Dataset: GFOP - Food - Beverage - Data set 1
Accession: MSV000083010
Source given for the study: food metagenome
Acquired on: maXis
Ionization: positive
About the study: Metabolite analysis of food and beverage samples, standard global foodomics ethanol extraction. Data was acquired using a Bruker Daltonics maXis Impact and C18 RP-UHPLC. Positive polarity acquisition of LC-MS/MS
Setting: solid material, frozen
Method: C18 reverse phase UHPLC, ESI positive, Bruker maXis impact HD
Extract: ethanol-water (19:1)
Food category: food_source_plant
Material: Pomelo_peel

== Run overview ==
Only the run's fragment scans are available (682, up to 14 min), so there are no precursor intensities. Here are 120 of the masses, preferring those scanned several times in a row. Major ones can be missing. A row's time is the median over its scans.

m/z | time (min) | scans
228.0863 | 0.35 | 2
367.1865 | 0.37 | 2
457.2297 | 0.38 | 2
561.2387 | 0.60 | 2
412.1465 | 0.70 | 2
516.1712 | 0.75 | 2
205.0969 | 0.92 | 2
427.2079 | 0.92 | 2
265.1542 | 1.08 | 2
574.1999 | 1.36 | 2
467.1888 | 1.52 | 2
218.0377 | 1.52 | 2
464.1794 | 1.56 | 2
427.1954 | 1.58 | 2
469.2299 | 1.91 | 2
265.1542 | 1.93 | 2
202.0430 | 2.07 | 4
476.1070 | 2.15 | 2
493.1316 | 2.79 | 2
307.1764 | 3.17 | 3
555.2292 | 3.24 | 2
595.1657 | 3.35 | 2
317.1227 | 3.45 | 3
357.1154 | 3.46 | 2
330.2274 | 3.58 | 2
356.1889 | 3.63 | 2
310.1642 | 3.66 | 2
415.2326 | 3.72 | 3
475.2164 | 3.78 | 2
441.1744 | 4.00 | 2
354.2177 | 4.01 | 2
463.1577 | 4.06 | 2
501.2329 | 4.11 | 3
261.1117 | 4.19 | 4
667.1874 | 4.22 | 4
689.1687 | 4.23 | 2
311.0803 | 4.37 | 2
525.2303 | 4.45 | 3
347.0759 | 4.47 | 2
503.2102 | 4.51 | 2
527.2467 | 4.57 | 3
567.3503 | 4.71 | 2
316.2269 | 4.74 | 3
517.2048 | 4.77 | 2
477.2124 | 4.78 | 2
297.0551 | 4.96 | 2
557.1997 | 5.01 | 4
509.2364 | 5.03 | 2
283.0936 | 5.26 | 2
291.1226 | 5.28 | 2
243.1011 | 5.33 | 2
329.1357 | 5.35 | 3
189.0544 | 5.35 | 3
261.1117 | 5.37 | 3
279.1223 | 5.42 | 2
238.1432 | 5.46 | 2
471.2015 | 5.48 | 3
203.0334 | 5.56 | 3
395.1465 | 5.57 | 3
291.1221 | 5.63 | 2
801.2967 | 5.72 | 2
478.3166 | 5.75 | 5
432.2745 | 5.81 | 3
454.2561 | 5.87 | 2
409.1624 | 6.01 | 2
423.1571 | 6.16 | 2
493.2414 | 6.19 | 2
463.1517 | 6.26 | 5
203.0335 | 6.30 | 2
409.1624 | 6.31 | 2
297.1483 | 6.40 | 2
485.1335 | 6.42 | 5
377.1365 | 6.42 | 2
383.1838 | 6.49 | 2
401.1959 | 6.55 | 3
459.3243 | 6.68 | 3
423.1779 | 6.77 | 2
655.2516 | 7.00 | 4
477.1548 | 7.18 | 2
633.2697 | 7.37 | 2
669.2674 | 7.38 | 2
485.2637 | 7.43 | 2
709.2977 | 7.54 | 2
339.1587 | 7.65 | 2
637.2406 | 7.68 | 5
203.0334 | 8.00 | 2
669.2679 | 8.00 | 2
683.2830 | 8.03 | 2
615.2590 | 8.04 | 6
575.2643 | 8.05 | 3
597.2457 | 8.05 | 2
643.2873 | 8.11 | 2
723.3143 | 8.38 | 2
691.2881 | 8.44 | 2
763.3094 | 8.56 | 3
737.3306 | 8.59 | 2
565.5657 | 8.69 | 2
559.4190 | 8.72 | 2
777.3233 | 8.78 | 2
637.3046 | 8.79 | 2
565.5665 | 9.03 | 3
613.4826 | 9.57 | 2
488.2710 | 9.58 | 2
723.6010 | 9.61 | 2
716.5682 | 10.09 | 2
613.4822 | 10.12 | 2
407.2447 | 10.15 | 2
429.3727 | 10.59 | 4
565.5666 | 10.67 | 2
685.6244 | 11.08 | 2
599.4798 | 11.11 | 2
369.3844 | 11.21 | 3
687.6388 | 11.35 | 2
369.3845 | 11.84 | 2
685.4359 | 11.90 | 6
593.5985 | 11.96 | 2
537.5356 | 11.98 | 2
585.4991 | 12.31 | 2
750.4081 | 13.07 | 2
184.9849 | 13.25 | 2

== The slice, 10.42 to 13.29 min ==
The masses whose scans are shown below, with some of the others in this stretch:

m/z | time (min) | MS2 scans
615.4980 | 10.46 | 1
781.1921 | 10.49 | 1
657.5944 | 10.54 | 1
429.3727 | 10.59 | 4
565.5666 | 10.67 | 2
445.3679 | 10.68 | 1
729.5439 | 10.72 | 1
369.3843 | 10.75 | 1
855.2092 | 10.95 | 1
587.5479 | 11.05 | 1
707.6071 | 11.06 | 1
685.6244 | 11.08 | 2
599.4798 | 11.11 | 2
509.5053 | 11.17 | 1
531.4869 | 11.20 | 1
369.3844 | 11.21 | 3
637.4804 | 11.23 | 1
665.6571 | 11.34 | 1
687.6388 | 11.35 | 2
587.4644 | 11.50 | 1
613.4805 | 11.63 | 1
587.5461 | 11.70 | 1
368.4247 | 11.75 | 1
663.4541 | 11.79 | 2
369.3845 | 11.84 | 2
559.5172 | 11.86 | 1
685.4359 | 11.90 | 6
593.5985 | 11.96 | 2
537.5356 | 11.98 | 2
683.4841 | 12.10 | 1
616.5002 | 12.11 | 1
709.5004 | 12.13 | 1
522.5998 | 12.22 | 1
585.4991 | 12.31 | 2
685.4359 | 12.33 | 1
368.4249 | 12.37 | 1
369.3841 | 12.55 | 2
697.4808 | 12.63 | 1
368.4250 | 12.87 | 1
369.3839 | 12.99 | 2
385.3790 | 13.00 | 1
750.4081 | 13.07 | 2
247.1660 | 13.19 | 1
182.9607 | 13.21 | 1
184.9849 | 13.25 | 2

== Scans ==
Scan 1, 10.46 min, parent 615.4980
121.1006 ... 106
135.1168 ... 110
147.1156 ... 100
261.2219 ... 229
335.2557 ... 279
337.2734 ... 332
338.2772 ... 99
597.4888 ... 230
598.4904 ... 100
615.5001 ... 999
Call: C39H67O5+; most likely C39H66O5 as [M+H]+. No structure assigned. Estimated probability 0.87. Class: Glycerolipids. A better scan would help confirm this.
Assigned peaks:
m/z 121.1006 C9H13+
m/z 135.1168 C10H15+
m/z 147.1156 C11H15+
m/z 261.2219 C18H29O+
m/z 337.2734 C21H37O3+
m/z 597.4888 C39H65O4+ (H2O lost)
m/z 615.5001 C39H67O5+ precursor

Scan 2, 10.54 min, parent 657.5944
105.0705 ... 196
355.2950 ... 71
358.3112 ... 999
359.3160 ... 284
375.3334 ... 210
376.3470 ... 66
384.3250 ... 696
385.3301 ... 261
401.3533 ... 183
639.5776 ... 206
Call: Ion formula probably C42H77N2O3+. Estimated probability 0.61.
Assigned peaks:
m/z 105.0705 C8H9+
m/z 355.2950 C20H39N2O3+
m/z 358.3112 C24H40NO+
m/z 384.3250 C26H42NO+
m/z 401.3533 C26H45N2O+

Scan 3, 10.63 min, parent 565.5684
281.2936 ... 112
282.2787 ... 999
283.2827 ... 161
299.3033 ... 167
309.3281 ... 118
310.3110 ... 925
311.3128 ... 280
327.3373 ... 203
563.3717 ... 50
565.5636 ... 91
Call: [M+H]+ of C36H72N2O2; a weak lead is N-[2-(hexadecanoylamino)ethyl]octadecanamide, CCCCCCCCCCCCCCCCCC(=O)NCCNC(=O)CCCCCCCCCCCCCCC or something close to it. Estimated probability 0.52.
Assigned peaks:
m/z 281.2936 C18H37N2+
m/z 282.2787 C18H36NO+
m/z 310.3110 C20H40NO+
m/z 327.3373 C20H43N2O+
m/z 565.5636 C36H73N2O2+ precursor
Candidates for C36H72N2O2 [M+H]+, with the chance of each:
43% N-[2-(hexadecanoylamino)ethyl]octadecanamide, CCCCCCCCCCCCCCCCCC(=O)NCCNC(=O)CCCCCCCCCCCCCCC
57% something else

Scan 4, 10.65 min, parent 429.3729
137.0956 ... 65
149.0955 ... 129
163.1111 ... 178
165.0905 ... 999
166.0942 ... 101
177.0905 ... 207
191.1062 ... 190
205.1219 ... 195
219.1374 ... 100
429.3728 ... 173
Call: Ion formula C29H49O2+; adduct and structure open. Estimated probability 0.99.
Assigned peaks:
m/z 137.0956 C9H13O+
m/z 149.0955 C10H13O+
m/z 163.1111 C11H15O+
m/z 165.0905 C10H13O2+
m/z 177.0905 C11H13O2+
m/z 191.1062 C12H15O2+
m/z 205.1219 C13H17O2+
m/z 219.1374 C14H19O2+
m/z 429.3728 C29H49O2+ precursor
Candidates, with the chance of each:
12% Cc1c(C)c2c(c(C)c1O)C=CC(C)(CCCC(C)CCCC(C)CCCC(C)C)O2 as [M+H]+
9% Tocopherylquinone, CC1=C(C)C(=O)C(CCC(C)(O)CCCC(C)CCCC(C)CCCC(C)C)=C(C)C1=O as [M+H-H2O]+
4% Cc1c(C)c2c(c(C)c1O)CCC(C)(CCCC(C)CCCC(C)CCCC(C)(C)O)O2 as [M+H-H2O]+
3% 13-hydroxy-alpha-tocopherol, Cc1c(C)c2c(c(C)c1O)CCC(C)(CCCC(C)CCCC(C)CCCC(C)CO)O2 as [M+H-H2O]+
72% something else

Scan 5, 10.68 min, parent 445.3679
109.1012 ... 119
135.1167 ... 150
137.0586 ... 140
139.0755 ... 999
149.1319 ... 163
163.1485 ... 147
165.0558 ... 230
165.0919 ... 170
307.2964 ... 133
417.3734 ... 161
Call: Neutral losses: CO to 417.3734. Ranked ion formulas (unconfirmed): C29H49O3+ 0.56. Under C29H49O3+: fragment formulas: 417.3734 C28H49O2+, 163.1485 C12H19+, 149.1319 C11H17+, 139.0755 C8H11O2+, 137.0586 C8H9O2+, 135.1167 C10H15+, 109.1012 C8H13+. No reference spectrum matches.

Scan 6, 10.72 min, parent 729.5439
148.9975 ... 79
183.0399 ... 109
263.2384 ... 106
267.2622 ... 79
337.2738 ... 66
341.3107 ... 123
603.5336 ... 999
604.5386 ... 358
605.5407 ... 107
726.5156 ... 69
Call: [M+H]+ of C41H77O8P; a weak lead is CCCCCC=CCC=CCCCCCCCC(=O)OC(COC(=O)CCCCCCCCCCCCCCCCC)COP(=O)(O)OCC or something close to it. Estimated probability 0.65. Class: Glycerophospholipids.
Assigned peaks:
m/z 337.2738 C21H37O3+
m/z 603.5336 C39H71O4+ (C2H7O4P lost)

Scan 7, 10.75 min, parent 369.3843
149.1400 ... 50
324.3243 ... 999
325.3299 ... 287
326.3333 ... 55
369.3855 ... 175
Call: [M+H]+ of C23H48N2O; a weak lead is Stearamidopropyl dimethylamine, CCCCCCCCCCCCCCCCCC(=O)NCCCN(C)C or something close to it. Estimated probability 0.53.
Assigned peaks:
m/z 324.3243 C21H42NO+ (C2H7N lost)
m/z 369.3855 C23H49N2O+ precursor
Candidates for C23H48N2O [M+H]+, with the chance of each:
48% Stearamidopropyl dimethylamine, CCCCCCCCCCCCCCCCCC(=O)NCCCN(C)C
52% something else

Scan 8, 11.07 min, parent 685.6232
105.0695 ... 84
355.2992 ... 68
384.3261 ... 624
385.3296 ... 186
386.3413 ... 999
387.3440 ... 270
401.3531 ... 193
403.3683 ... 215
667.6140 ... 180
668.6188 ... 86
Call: Ion formula probably C44H81N2O3+. Estimated probability 0.59.
Assigned peaks:
m/z 105.0695 C8H9+
m/z 355.2992 C25H39O+
m/z 384.3261 C26H42NO+
m/z 386.3413 C26H44NO+
m/z 401.3531 C26H45N2O+
m/z 403.3683 C26H47N2O+
m/z 667.6140 C44H79N2O2+ (H2O lost)
Candidates for C44H80N2O3 [M+H]+, with the chance of each:
26% CCCCCCCCCCCCCCCCCC(=O)NCc1cccc(CNC(=O)CCCCCCCCCCC(O)CCCCCC)c1
74% something else

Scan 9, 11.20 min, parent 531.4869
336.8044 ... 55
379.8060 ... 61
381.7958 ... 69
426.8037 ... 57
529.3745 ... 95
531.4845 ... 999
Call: Ion formula probably C32H64N2NaO2+. This ion alone may not settle the call.

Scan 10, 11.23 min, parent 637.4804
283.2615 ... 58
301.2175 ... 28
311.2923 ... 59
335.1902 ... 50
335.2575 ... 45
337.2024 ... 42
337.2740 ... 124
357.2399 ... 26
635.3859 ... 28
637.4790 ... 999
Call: C39H66NaO5+; most likely C39H66O5 as [M+Na]+. No structure assigned. A better scan would help confirm this. Estimated probability 0.71.
Assigned peaks:
m/z 283.2615 C18H35O2+
m/z 335.2575 C21H35O3+
m/z 337.2740 C21H37O3+
m/z 357.2399 C21H34NaO3+
m/z 637.4790 C39H66NaO5+ precursor

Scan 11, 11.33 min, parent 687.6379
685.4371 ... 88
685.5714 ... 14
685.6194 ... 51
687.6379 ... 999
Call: Ion formula C42H84N2NaO3+; adduct and structure open. This ion alone may not settle the call.

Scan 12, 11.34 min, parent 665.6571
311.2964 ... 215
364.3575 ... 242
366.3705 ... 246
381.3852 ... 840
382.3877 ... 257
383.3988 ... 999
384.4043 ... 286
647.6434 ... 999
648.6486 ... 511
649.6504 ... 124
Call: C42H85N2O3+; most likely C42H84N2O3 as [M+H]+. No structure assigned.

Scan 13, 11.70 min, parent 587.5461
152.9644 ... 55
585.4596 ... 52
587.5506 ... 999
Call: Ion formula C36H72N2NaO2+; adduct and structure open. This ion alone may not settle the call.

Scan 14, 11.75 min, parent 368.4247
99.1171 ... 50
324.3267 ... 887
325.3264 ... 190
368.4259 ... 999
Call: Ion formula probably C25H54N+. Much of the strong signal is not assigned to this ion.

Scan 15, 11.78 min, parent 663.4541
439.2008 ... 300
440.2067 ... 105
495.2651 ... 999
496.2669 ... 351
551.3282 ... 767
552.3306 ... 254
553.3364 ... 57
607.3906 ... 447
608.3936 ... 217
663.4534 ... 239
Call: Putatively Tris(2,4-di-tert-butylphenyl)phosphate (C42H63O4P, [M+H]+): CC(C)(C)c1ccc(OP(=O)(Oc2ccc(C(C)(C)C)cc2C(C)(C)C)Oc2ccc(C(C)(C)C)cc2C(C)(C)C)c(C(C)(C)C)c1.
Assigned peaks:
m/z 439.2008 C26H32O4P+
m/z 495.2651 C30H40O4P+ (C12H24 lost)
m/z 551.3282 C34H48O4P+ (C8H16 lost)
m/z 607.3906 C38H56O4P+ (C4H8 lost)
m/z 663.4534 C42H64O4P+ precursor

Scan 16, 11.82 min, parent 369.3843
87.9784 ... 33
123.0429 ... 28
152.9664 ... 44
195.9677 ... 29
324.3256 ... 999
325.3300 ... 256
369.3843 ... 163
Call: Likely Stearamidopropyl dimethylamine, CCCCCCCCCCCCCCCCCC(=O)NCCCN(C)C or a close isomer (C23H48N2O, [M+H]+). Estimated probability 0.76. Class: Fatty Acyls. A better scan would help confirm this.
Assigned peaks:
m/z 324.3256 C21H42NO+ (C2H7N lost)
m/z 369.3843 C23H49N2O+ precursor

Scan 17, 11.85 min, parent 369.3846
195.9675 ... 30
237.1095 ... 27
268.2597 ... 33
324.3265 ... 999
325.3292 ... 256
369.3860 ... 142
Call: [M+H]+ of C23H48N2O; a weak lead is Stearamidopropyl dimethylamine, CCCCCCCCCCCCCCCCCC(=O)NCCCN(C)C or something close to it. Estimated probability 0.53.
Assigned peaks:
m/z 324.3265 C21H42NO+ (C2H7N lost)
m/z 369.3860 C23H49N2O+ precursor
Candidates for C23H48N2O [M+H]+, with the chance of each:
48% Stearamidopropyl dimethylamine, CCCCCCCCCCCCCCCCCC(=O)NCCCN(C)C
52% something else

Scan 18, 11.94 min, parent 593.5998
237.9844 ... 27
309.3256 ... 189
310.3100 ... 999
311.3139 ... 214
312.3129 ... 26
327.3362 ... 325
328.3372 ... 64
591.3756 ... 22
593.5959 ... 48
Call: Likely CCCCCCCCCCCCCCCCCC(=O)NCCNC(=O)CCCCCCCCCCCCCCCCC or a close isomer (C38H76N2O2, [M+H]+). Estimated probability 0.75.
Assigned peaks:
m/z 309.3256 C20H41N2+
m/z 310.3100 C20H40NO+
m/z 327.3362 C20H43N2O+
m/z 593.5959 C38H77N2O2+ precursor

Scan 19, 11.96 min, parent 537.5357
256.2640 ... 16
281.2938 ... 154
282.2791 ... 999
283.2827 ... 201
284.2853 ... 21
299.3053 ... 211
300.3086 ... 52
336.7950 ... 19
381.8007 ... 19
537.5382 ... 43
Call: [M+H]+ of C34H68N2O2; a weak lead is N-[2-(hexadecanoylamino)ethyl]hexadecanamide, CCCCCCCCCCCCCCCC(=O)NCCNC(=O)CCCCCCCCCCCCCCC or something close to it. Estimated probability 0.65.
Assigned peaks:
m/z 281.2938 C18H37N2+
m/z 282.2791 C18H36NO+
m/z 299.3053 C18H39N2O+
m/z 537.5382 C34H69N2O2+ precursor

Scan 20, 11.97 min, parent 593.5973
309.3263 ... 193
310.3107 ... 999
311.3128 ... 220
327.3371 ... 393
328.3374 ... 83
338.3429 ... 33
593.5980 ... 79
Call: Likely CCCCCCCCCCCCCCCCCC(=O)NCCNC(=O)CCCCCCCCCCCCCCCCC or a close isomer (C38H76N2O2, [M+H]+). Estimated probability 0.75.
Assigned peaks:
m/z 309.3263 C20H41N2+
m/z 310.3107 C20H40NO+
m/z 327.3371 C20H43N2O+
m/z 593.5980 C38H77N2O2+ precursor

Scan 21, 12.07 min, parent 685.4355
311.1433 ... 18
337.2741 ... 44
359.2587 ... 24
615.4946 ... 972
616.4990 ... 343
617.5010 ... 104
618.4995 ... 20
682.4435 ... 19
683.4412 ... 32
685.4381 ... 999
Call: Ion formula probably C42H63NaO4P+. This ion alone may not settle the call. Much of the strong signal is not assigned to this ion.

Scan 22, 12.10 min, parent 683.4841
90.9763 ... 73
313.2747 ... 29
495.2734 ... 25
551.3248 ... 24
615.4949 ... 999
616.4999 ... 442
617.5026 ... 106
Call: Ion formula probably C40H68NaO7+. This ion alone may not settle the call. Estimated probability 0.60.

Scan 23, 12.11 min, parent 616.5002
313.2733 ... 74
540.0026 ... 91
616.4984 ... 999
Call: Ion formula probably C39H67O5+. The selected precursor is its M+1 isotope peak.

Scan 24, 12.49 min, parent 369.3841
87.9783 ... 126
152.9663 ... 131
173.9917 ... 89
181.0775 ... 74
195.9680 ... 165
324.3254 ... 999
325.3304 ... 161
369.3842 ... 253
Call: [M+H]+ of C23H48N2O; a weak lead is Stearamidopropyl dimethylamine, CCCCCCCCCCCCCCCCCC(=O)NCCCN(C)C or something close to it. Estimated probability 0.60.
Assigned peaks:
m/z 324.3254 C21H42NO+ (C2H7N lost)
m/z 369.3842 C23H49N2O+ precursor

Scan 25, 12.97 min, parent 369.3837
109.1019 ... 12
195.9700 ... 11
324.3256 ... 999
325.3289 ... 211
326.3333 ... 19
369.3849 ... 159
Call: [M+H]+ of C23H48N2O; a weak lead is Stearamidopropyl dimethylamine, CCCCCCCCCCCCCCCCCC(=O)NCCCN(C)C or something close to it. Estimated probability 0.53. Class: Fatty Acyls.
Assigned peaks:
m/z 324.3256 C21H42NO+ (C2H7N lost)
m/z 369.3849 C23H49N2O+ precursor
Candidates for C23H48N2O [M+H]+, with the chance of each:
48% Stearamidopropyl dimethylamine, CCCCCCCCCCCCCCCCCC(=O)NCCCN(C)C
52% something else

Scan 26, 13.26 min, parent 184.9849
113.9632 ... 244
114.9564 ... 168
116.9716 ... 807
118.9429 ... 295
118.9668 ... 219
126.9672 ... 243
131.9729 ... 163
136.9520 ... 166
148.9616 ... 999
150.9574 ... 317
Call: Reads as inorganic or metal-containing ion. Estimated probability 0.80.

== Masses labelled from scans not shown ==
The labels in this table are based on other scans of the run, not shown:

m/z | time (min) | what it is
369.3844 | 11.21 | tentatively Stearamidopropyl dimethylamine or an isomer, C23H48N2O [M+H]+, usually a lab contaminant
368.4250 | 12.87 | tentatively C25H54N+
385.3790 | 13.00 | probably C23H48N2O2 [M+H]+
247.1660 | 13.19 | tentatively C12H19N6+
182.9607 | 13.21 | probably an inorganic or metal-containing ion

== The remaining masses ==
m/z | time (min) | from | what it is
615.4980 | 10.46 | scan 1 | probably C39H66O5 [M+H]+
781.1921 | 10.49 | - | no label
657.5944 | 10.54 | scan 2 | tentatively C42H77N2O3+
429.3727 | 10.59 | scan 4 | C29H49O2+
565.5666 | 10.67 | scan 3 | tentatively N-[2-(hexadecanoylamino)ethyl]octadecanamide or an isomer, C36H72N2O2 [M+H]+, usually a lab contaminant
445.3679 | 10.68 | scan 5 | no label
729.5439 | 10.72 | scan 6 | tentatively CCCCCC=CCC=CCCCCCCCC(=O)OC(COC(=O)CCCCCCCCCCCCCCCCC)COP(=O)(O)OCC or an isomer, C41H77O8P [M+H]+
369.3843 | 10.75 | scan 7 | tentatively Stearamidopropyl dimethylamine or an isomer, C23H48N2O [M+H]+, usually a lab contaminant
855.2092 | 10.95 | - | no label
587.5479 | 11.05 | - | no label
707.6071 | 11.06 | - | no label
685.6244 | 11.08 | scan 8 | tentatively C44H81N2O3+
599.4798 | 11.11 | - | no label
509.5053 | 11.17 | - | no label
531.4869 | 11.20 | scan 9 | tentatively C32H64N2NaO2+
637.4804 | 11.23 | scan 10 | probably C39H66O5 [M+Na]+
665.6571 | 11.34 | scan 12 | probably C42H84N2O3 [M+H]+
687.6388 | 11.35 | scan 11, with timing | probably [M+Na]+ of the molecule that gives 665.6571 (C42H84N2O3)
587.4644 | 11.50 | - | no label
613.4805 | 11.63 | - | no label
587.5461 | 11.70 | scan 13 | probably C36H72N2NaO2+
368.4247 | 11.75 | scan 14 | tentatively C25H54N+ (the spectrum may be mixed)
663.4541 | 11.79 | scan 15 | putatively Tris(2,4-di-tert-butylphenyl)phosphate, C42H63O4P [M+H]+, usually a lab contaminant
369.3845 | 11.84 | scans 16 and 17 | likely Stearamidopropyl dimethylamine or an isomer, C23H48N2O [M+H]+, usually a lab contaminant
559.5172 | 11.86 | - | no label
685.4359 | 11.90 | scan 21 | tentatively C42H63NaO4P+ (the spectrum may be mixed)
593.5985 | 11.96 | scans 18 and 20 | likely CCCCCCCCCCCCCCCCCC(=O)NCCNC(=O)CCCCCCCCCCCCCCCCC or an isomer, C38H76N2O2 [M+H]+, usually a lab contaminant
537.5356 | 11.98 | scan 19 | tentatively N-[2-(hexadecanoylamino)ethyl]hexadecanamide or an isomer, C34H68N2O2 [M+H]+, usually a lab contaminant
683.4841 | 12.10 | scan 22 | tentatively C40H68NaO7+
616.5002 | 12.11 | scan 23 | perhaps an isotope peak of C39H67O5+
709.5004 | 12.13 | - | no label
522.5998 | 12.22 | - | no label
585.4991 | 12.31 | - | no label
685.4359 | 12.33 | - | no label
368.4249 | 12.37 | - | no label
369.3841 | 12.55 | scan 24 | tentatively Stearamidopropyl dimethylamine or an isomer, C23H48N2O [M+H]+, usually a lab contaminant
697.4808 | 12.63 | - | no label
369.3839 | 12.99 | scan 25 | tentatively Stearamidopropyl dimethylamine or an isomer, C23H48N2O [M+H]+, usually a lab contaminant
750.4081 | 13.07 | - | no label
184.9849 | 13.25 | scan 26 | probably an inorganic or metal-containing ion

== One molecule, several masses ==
- At 11.34 min, 2 masses probably come from one molecule, C42H84N2O3: 665.6571 [M+H]+ and 687.6388 [M+Na]+.